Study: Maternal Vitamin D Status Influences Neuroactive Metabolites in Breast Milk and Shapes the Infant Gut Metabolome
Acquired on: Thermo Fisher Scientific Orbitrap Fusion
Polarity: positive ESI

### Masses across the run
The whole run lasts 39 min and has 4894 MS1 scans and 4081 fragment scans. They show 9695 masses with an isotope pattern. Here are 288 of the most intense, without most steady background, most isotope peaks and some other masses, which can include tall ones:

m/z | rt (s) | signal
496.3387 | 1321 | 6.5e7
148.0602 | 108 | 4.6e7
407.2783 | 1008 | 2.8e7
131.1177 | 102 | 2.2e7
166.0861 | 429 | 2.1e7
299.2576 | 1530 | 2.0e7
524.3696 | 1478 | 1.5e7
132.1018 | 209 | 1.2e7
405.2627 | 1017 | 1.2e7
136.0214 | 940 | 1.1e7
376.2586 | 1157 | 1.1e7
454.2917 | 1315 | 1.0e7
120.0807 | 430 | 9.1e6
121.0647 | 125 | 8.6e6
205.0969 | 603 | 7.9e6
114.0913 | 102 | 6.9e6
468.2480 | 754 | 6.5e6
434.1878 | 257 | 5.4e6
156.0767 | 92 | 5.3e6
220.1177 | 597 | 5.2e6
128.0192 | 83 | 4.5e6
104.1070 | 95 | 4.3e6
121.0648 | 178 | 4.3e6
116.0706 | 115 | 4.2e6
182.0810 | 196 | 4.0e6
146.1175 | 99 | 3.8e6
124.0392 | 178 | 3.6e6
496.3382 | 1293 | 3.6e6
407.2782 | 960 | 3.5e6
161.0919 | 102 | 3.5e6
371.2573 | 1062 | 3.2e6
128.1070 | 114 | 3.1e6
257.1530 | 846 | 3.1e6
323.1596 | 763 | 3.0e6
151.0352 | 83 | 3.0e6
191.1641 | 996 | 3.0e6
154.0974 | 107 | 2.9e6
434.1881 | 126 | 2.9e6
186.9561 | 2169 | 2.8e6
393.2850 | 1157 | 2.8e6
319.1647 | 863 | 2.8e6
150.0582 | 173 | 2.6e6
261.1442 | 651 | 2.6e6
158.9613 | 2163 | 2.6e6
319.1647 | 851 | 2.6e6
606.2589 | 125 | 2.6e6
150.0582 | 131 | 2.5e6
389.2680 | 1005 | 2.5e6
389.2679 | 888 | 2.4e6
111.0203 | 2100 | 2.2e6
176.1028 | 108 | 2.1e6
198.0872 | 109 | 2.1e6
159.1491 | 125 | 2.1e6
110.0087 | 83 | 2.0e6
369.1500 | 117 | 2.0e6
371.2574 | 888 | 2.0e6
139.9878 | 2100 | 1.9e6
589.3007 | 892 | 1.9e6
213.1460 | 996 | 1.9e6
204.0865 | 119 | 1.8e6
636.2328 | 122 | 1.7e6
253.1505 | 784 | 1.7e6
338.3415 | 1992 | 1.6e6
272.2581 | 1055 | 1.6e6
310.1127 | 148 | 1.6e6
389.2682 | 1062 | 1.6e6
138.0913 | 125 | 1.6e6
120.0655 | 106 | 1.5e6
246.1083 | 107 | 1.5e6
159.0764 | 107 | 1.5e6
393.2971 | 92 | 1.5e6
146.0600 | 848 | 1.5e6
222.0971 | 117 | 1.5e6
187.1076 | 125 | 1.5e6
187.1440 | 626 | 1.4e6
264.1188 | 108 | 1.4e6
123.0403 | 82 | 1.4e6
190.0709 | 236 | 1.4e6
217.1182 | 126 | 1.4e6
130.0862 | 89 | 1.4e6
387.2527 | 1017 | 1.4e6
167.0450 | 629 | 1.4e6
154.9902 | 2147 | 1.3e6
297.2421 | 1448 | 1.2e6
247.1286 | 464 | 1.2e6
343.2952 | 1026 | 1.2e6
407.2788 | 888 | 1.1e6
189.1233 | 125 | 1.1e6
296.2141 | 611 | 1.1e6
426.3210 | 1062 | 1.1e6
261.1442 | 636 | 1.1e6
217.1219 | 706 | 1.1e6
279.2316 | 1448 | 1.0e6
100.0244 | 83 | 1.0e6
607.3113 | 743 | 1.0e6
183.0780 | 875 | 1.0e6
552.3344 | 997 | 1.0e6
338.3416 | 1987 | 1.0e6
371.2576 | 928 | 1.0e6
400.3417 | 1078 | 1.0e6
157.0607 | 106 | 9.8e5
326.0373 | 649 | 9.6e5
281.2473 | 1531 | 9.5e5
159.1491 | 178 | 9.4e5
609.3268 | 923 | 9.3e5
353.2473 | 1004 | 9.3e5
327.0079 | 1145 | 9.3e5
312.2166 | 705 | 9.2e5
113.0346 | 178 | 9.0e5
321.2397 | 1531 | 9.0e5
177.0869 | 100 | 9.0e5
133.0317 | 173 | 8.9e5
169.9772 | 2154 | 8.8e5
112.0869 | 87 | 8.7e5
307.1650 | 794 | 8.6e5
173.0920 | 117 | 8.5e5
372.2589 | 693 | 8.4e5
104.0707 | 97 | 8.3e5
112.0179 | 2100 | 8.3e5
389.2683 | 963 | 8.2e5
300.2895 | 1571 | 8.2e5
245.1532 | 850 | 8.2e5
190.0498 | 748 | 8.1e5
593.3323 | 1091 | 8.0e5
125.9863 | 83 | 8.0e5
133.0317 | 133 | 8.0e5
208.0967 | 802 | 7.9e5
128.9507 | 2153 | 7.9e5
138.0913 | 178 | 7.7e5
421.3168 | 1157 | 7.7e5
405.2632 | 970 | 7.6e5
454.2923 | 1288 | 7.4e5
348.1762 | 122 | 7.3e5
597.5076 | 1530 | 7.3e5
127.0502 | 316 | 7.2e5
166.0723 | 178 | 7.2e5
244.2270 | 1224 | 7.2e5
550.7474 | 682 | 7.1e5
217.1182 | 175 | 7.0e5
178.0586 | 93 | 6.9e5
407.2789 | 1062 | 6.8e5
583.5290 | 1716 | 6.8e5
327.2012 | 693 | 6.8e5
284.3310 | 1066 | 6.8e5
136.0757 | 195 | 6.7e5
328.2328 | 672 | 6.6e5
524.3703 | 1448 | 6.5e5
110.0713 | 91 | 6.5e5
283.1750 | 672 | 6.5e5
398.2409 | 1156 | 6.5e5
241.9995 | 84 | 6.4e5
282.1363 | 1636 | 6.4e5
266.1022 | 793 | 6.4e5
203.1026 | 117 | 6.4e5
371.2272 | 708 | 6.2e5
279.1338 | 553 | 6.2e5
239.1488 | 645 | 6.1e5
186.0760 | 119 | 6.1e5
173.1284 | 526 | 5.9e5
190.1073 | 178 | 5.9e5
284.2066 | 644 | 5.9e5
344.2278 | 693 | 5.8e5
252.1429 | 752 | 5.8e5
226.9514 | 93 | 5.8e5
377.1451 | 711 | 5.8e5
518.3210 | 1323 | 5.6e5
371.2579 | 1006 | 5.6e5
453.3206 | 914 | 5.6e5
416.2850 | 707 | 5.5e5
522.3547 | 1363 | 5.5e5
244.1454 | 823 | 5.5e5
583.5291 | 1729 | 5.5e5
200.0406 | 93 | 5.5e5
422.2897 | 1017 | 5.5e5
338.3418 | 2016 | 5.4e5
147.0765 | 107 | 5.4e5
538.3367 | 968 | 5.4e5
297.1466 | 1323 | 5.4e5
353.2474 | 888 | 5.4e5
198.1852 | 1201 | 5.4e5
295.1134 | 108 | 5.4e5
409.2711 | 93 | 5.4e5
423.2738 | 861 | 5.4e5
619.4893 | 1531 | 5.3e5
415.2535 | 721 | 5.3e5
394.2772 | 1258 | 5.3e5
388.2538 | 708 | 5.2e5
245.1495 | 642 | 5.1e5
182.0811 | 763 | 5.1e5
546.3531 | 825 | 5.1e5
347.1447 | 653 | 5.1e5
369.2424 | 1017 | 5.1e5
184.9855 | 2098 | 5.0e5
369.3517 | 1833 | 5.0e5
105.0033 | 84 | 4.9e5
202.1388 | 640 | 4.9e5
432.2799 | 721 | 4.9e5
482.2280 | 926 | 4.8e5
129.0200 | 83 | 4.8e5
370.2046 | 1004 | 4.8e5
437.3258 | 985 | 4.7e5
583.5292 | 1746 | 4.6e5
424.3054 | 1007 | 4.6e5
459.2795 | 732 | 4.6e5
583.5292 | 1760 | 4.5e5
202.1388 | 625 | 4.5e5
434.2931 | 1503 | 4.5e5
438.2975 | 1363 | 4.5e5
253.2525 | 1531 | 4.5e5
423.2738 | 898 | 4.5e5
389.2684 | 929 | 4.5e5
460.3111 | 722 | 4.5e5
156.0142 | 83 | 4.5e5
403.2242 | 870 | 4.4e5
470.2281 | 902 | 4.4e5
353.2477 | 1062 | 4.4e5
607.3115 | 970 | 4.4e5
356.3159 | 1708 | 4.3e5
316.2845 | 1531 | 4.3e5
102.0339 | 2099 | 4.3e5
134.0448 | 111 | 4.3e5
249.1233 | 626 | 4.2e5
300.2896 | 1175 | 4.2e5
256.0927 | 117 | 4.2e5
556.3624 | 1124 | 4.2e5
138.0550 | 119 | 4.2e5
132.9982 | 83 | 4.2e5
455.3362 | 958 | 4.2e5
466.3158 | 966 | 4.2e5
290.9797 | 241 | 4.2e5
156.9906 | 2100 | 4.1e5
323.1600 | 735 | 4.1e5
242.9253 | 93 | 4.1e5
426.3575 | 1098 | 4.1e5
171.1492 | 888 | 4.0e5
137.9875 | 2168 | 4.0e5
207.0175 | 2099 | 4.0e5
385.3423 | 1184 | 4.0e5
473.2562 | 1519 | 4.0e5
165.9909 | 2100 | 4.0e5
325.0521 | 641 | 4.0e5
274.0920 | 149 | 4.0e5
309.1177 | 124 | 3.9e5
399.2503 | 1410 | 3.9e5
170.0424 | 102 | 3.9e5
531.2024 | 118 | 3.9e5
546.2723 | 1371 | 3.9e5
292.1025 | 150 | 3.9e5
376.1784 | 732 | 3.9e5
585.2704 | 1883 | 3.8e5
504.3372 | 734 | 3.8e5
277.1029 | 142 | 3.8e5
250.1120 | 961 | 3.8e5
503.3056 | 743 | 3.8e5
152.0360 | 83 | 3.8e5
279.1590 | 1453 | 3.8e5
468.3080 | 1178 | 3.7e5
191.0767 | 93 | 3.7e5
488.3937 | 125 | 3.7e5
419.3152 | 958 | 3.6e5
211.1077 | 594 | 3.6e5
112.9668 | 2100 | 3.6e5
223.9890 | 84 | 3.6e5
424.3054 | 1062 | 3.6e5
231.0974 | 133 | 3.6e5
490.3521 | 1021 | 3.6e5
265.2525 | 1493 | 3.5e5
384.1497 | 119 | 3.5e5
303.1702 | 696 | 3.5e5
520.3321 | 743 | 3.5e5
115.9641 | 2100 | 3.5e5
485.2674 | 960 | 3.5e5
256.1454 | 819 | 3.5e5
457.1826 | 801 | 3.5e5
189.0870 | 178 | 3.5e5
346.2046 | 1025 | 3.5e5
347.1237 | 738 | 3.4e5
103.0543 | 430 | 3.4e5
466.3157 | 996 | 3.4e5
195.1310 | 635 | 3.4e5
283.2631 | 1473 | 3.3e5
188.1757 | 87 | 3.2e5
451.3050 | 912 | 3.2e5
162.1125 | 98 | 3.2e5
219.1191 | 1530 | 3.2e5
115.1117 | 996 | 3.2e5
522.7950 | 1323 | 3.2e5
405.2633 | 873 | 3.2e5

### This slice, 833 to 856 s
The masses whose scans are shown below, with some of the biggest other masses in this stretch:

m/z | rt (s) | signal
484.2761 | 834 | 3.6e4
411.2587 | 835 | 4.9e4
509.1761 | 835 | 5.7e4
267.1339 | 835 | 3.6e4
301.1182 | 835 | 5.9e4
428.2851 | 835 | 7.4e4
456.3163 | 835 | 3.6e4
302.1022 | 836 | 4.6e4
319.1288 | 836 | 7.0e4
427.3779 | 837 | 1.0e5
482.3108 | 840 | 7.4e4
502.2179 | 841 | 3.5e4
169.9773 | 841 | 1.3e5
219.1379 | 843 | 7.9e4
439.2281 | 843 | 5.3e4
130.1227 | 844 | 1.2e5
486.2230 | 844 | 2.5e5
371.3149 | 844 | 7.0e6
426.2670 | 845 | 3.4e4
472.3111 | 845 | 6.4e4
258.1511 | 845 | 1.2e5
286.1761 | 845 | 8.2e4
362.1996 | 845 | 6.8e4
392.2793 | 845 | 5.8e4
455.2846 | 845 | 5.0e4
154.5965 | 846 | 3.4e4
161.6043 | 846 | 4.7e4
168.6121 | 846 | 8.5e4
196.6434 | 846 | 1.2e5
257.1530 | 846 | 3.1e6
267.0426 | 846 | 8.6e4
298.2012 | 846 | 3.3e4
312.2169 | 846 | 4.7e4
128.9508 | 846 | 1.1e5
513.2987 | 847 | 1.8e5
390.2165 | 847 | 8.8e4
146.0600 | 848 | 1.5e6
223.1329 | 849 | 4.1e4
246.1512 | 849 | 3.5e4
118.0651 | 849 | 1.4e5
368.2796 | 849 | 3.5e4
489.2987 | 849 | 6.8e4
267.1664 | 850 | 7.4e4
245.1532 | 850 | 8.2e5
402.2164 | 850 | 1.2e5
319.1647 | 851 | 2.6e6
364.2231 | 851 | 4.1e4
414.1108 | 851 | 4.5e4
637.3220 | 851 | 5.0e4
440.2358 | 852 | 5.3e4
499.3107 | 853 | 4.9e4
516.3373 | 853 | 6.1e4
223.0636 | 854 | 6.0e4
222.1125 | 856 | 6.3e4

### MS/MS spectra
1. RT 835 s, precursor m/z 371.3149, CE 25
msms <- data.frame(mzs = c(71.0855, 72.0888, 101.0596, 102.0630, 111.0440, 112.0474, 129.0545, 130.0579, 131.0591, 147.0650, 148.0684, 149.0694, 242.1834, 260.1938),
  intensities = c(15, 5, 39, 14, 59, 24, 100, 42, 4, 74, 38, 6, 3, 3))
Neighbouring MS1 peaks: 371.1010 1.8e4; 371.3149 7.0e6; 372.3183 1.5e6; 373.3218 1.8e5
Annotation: Level 3: C22H42O4 | [M+H]+ | Di(2-ethylhexyl) adipate or isomer | CCCCC(CC)COC(=O)CCCCC(=O)OCC(CC)CCCC. (Lipids and lipid-like molecules > Fatty Acyls)

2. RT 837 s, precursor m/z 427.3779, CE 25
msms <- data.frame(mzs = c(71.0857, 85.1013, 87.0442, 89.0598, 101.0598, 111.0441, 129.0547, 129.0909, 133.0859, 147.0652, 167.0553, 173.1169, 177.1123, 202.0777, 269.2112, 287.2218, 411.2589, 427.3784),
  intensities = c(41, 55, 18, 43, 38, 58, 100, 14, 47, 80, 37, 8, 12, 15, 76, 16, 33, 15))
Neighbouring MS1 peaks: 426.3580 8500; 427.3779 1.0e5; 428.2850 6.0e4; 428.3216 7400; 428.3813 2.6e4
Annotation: Ion C26H51O4+, likely [M+H]+ of C26H50O4; structure open. Likely class: Fatty Acyls.
Candidates for C26H50O4 [M+H]+, with the chance of each:
- bis(8-methylnonyl) hexanedioate, CC(C)CCCCCCCOC(=O)CCCCC(=O)OCCCCCCCC(C)C: 0.20
- didecyl hexanedioate, CCCCCCCCCCOC(=O)CCCCC(=O)OCCCCCCCCCC: 0.05
- CC(C)CCCC(C)CCOC(=O)CCCCC(=O)OCCC(C)CCCC(C)C (in silico): 0.04
- bis(5-methyl-2-propan-2-ylhexyl) hexanedioate, CC(C)CCC(COC(=O)CCCCC(=O)OCC(CCC(C)C)C(C)C)C(C)C: 0.04
- bis(2-ethyloctyl) hexanedioate, CCCCCCC(CC)COC(=O)CCCCC(=O)OCC(CC)CCCCCC: 0.04
- other: 0.63

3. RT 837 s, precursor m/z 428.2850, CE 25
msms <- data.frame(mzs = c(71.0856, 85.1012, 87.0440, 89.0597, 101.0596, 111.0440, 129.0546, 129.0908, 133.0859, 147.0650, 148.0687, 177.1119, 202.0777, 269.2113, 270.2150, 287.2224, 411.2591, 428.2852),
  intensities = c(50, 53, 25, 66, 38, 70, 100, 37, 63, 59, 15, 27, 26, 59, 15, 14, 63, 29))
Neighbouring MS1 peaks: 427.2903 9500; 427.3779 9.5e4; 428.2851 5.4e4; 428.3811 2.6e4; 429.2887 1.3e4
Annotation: Ion formula probably C19H42NO9+. The call may need more than this one scan.

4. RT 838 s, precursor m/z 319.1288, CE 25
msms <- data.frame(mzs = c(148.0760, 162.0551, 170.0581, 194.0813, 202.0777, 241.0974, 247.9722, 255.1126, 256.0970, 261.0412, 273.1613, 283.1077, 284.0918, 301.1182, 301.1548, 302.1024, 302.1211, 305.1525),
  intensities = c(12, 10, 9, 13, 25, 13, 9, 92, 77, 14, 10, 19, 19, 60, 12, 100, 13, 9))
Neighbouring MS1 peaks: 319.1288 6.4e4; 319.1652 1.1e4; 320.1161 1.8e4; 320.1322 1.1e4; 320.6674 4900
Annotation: Composition C16H19N2O5+; not identified further.

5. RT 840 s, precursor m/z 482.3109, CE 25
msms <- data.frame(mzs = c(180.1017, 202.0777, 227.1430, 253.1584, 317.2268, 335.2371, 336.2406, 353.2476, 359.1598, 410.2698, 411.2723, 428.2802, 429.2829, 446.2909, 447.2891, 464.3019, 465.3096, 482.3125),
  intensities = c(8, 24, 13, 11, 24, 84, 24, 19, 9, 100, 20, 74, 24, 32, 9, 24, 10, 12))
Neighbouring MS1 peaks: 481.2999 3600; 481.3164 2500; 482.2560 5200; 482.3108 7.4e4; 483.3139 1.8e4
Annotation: Peaks explained: 446.2909 C26H40NO5+, 428.2802 C26H38NO4+, 410.2698 C26H36NO3+, 335.2371 C24H31O+. The ion is best explained as C26H44NO7+.

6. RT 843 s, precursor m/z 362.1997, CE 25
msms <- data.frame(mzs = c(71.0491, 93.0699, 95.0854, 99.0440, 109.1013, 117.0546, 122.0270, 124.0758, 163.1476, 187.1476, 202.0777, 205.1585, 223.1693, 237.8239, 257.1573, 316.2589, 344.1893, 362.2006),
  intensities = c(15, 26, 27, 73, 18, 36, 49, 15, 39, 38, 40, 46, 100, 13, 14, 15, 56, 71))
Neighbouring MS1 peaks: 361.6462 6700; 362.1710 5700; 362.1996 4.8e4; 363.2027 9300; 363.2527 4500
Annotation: Ion formula probably C17H32NO5S+.

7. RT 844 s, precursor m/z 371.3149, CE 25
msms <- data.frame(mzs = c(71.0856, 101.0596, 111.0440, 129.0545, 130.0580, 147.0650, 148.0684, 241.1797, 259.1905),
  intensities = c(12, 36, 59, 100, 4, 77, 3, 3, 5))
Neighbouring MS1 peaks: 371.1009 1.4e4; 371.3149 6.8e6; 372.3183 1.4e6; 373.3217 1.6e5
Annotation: Neutral formula C22H42O4 ([M+H]+); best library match Di(2-ethylhexyl) adipate, SMILES C(OC(=O)CCCCC(=O)OCC(CC)CCCC)C(CC)CCCC. Compound class: Fatty Acyls.

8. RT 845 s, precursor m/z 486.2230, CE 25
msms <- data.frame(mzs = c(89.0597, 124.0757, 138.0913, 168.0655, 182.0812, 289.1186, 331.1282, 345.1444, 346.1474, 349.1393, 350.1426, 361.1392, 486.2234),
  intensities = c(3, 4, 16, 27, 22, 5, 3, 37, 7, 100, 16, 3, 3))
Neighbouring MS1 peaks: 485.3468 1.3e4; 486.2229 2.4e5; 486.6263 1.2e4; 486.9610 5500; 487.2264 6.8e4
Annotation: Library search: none. Formula candidates: C25H32N3O7+, score 0.41. Small ions: 168.0655 C8H10NO3+, 138.0913 C8H12NO+.

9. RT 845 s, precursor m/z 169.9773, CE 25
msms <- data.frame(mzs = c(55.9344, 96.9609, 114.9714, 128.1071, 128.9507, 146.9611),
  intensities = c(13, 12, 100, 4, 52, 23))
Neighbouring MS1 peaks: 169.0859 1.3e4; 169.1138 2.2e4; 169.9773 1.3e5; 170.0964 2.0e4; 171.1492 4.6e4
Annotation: Likely inorganic or metal-containing ion.

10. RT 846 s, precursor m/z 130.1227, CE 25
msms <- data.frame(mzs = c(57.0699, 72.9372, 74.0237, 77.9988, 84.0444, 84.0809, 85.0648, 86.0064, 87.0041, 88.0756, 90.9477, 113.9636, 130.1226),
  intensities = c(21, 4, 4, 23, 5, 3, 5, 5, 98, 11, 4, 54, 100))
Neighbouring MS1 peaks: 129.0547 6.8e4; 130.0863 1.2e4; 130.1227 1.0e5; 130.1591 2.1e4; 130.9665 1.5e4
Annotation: Assigned ions: 88.0756 C4H10NO+, 85.0648 C5H9O+, 57.0699 C4H9+. Ion C7H16NO+, likely [M+H]+ of C7H15NO; structure open. Some main peaks are unassigned, so the spectrum may be mixed.

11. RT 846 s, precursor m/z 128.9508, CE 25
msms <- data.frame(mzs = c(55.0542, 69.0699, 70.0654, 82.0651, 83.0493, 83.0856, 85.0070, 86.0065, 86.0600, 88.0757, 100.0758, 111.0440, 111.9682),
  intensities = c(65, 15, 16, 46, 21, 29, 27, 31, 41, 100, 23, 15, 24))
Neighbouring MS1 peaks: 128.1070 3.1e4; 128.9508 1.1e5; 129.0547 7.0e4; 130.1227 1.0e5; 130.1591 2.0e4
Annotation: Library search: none. No confident formula.

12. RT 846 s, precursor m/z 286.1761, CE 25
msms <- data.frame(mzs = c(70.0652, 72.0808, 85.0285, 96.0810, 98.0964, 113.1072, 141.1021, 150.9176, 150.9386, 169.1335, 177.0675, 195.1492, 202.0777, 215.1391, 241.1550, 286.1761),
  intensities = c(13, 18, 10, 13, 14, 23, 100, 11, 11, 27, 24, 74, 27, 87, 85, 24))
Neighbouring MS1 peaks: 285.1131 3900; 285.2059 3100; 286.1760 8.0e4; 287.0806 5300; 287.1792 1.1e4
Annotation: Peaks explained: 241.1550 C12H21N2O3+, 215.1391 C10H19N2O3+, 195.1492 C11H19N2O+, 141.1021 C7H13N2O+. Ion C13H24N3O4+, likely [M+H]+ of C13H23N3O4; structure open. Likely class: Carboxylic acids and derivatives.
Candidates for C13H23N3O4 [M+H]+, with the chance of each:
- Ala-Pro-Val, CC(N)C(=O)N1CCCC1C(=O)NC(C(=O)O)C(C)C: 0.31
- CC1NC(C)(C)N(CC(=O)NC(C(=O)O)C(C)C)C1=O: 0.03
- other: 0.66

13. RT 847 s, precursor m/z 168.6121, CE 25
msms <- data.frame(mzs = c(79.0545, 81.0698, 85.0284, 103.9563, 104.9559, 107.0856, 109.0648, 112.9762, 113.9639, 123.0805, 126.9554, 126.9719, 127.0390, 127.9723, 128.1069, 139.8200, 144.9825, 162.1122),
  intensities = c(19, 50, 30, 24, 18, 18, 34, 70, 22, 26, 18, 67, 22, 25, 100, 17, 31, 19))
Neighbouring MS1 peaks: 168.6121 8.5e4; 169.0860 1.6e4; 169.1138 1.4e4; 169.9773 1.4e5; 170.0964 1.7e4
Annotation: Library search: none. No confident formula.

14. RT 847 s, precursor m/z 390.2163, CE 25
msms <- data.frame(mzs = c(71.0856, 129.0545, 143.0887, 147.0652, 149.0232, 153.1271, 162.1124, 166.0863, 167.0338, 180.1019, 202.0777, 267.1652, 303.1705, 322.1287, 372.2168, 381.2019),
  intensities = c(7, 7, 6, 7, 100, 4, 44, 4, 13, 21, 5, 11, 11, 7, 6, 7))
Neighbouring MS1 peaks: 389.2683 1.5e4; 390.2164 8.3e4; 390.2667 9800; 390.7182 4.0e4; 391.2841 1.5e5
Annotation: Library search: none. No confident formula. Small ions: 162.1124 C7H16NO3+, 147.0652 C6H11O4+, 129.0545 C6H9O3+, 71.0856 C5H11+.

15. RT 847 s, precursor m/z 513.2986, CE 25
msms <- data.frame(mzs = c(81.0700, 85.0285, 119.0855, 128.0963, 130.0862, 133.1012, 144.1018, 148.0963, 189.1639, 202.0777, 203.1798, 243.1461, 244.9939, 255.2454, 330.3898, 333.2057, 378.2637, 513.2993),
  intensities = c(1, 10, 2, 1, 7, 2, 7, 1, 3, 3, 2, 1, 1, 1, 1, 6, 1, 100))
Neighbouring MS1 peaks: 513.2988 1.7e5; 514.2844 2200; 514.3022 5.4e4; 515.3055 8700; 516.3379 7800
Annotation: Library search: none. Formula candidates: C26H45N2O6S+, score 0.59. Small ions: 144.1018 C7H14NO2+, 133.1012 C10H13+, 130.0862 C6H12NO2+, 119.0855 C9H11+, 85.0285 C4H5O2+.

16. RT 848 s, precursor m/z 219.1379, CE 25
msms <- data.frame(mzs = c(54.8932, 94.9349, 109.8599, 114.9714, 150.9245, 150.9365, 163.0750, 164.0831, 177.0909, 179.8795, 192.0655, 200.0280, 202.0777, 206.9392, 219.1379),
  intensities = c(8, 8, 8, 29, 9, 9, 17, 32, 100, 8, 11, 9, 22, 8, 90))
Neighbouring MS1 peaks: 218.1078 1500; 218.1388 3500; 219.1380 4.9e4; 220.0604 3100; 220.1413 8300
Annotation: Assigned product ions: 177.0909 C11H13O2+, 163.0750 C10H11O2+. Ion formula probably C14H19O2+.
Candidates for C14H18O2 [M+H]+, with the chance of each:
- 2-methyl-5-propan-2-yl-2-prop-1-en-2-yl-1,3-benzodioxole, C=C(C)C1(C)Oc2ccc(C(C)C)cc2O1: 0.12
- 4,7-dimethyl-2,3,4,7,8,9-hexahydropyrano[3,2-h]chromene, CC1CCOc2c1ccc1c2OCCC1C: 0.04
- other: 0.84

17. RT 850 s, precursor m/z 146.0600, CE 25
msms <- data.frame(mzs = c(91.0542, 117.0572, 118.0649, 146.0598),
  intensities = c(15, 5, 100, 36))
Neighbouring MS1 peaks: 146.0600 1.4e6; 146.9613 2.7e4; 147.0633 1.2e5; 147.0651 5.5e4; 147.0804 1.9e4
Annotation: Composition C9H8NO+; not identified further.

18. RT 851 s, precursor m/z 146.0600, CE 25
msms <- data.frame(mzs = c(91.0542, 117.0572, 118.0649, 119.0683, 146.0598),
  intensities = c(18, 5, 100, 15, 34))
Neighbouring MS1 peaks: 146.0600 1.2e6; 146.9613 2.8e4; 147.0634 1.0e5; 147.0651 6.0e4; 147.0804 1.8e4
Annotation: Fragments: 118.0649 C8H8N+, 91.0542 C7H7+. Composition C9H8NO+; not identified further.

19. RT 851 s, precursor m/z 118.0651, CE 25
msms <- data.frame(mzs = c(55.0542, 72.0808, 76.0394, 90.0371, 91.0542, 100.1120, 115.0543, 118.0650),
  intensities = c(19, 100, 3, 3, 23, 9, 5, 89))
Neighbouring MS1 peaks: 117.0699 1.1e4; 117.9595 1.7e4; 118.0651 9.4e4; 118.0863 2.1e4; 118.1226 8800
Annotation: Comes out with scan 17, which has this ion among its fragments, so it may be a piece formed before the scan. Going by this scan only: Composition C8H8N+; not identified further.

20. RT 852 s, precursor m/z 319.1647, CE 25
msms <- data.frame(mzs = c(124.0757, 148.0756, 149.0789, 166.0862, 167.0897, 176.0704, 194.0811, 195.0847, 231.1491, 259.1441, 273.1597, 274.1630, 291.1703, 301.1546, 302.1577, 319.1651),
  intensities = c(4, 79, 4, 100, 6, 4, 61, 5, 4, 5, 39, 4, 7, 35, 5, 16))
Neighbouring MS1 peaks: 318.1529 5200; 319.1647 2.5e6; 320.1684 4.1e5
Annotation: Ion C17H23N2O4+, likely [M+H]+ of C17H22N2O4; structure open.

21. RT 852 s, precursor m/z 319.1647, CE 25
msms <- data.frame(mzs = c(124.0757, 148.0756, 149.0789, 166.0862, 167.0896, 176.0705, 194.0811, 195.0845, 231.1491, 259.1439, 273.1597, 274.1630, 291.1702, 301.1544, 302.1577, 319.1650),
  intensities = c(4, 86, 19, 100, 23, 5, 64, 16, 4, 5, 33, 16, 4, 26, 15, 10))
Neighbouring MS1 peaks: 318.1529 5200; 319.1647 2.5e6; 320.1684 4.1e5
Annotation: Ion C17H23N2O4+, likely [M+H]+ of C17H22N2O4; structure open.

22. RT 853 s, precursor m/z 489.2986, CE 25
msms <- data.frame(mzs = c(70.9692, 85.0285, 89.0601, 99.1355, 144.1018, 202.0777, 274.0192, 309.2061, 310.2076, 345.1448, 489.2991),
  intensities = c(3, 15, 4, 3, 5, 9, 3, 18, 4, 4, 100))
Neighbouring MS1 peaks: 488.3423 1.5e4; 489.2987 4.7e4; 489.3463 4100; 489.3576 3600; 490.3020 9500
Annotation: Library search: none. Formula candidates: C24H45N2O6S+, score 0.18. Small ions: 144.1018 C7H14NO2+, 89.0601 C4H9O2+, 85.0285 C4H5O2+. Commonly read as 89.0601 (polyethylene glycol unit), though other structures fit.

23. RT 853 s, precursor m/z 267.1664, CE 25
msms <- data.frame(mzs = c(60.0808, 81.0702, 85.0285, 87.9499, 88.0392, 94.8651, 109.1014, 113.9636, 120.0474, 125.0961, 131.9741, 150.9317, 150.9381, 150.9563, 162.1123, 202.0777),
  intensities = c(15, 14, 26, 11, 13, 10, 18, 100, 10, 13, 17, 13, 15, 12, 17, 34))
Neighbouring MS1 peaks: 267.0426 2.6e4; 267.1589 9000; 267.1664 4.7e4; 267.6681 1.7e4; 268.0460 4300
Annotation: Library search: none. No confident formula. Small ions: 162.1123 C7H16NO3+, 109.1014 C8H13+, 85.0285 C4H5O2+, 81.0702 C6H9+, 60.0808 C3H10N+. Commonly read as 85.0285 (the acylcarnitine marker), though other structures fit. The spectrum may be mixed.

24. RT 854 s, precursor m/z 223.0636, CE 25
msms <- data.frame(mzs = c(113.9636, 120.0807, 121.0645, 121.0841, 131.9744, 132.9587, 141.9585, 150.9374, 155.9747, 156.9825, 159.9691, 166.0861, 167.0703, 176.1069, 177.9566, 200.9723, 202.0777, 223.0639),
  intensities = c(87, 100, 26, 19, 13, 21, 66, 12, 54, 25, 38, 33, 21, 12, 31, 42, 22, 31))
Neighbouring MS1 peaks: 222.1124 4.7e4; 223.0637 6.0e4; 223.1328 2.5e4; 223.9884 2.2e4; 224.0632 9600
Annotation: Likely inorganic or metal-containing ion. This scan alone may not settle the call.

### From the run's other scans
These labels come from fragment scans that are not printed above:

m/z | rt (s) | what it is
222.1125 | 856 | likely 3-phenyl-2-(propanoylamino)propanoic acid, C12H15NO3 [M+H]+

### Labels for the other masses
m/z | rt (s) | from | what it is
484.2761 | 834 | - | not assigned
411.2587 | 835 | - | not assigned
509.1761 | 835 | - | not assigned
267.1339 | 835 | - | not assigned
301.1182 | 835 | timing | probably [M+H-H2O]+ of the molecule that gives 319.1288 (C16H18N2O5)
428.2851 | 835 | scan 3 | tentatively C19H42NO9+
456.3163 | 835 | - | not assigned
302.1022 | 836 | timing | probably [M+H-NH3]+ of the molecule that gives 319.1288 (C16H18N2O5)
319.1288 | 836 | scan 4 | C16H19N2O5+, which with 301.1182 and 302.1022 fits [M+H]+ of C16H18N2O5
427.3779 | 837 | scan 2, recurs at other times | probably C26H50O4 [M+H]+ (perhaps background, or a peak's tail)
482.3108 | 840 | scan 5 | C26H44NO7+
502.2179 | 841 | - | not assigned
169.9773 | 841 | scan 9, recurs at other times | probably an inorganic or metal-containing ion (perhaps background, or a peak's tail)
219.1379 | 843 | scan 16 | tentatively C14H19O2+
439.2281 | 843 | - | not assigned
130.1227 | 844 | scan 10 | probably C7H15NO [M+H]+ (the spectrum may be mixed)
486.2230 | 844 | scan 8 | not assigned
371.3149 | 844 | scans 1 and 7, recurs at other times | putatively Di(2-ethylhexyl) adipate, C22H42O4 [M+H]+, usually a lab contaminant (perhaps background, or a peak's tail)
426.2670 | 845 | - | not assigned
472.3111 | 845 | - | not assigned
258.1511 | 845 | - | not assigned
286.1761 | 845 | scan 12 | probably C13H23N3O4 [M+H]+
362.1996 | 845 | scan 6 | tentatively C17H32NO5S+
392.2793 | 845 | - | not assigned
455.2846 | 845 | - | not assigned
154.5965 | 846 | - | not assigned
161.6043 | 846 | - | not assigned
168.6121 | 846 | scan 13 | not assigned
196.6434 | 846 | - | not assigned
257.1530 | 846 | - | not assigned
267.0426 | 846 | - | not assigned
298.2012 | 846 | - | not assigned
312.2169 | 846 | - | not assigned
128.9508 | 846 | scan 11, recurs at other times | not assigned (perhaps background, or a peak's tail)
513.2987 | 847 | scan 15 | not assigned
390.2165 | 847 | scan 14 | not assigned
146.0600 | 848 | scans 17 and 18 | C9H8NO+
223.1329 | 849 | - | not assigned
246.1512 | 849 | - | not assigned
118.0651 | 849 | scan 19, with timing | C8H8N+, probably an in-source fragment of the molecule that gives 146.0600 (C9H8NO+)
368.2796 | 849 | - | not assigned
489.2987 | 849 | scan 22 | not assigned
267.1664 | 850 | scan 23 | not assigned
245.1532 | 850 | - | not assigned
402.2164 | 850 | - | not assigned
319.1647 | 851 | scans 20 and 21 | probably C17H22N2O4 [M+H]+
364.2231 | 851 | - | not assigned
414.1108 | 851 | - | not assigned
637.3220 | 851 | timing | probably [2M+H]+ of the molecule that gives 319.1647 (C17H22N2O4)
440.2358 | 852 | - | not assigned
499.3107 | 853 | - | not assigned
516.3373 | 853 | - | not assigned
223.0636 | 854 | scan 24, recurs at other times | probably an inorganic or metal-containing ion (perhaps background, or a peak's tail)

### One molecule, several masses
- At 836 s, 3 masses probably come from one molecule, C16H18N2O5: 319.1288 [M+H]+, 301.1182 [M+H-H2O]+ and 302.1022 [M+H-NH3]+.
- At 851 s, 2 masses probably come from one molecule, C17H22N2O4: 319.1647 [M+H]+ and 637.3220 [2M+H]+.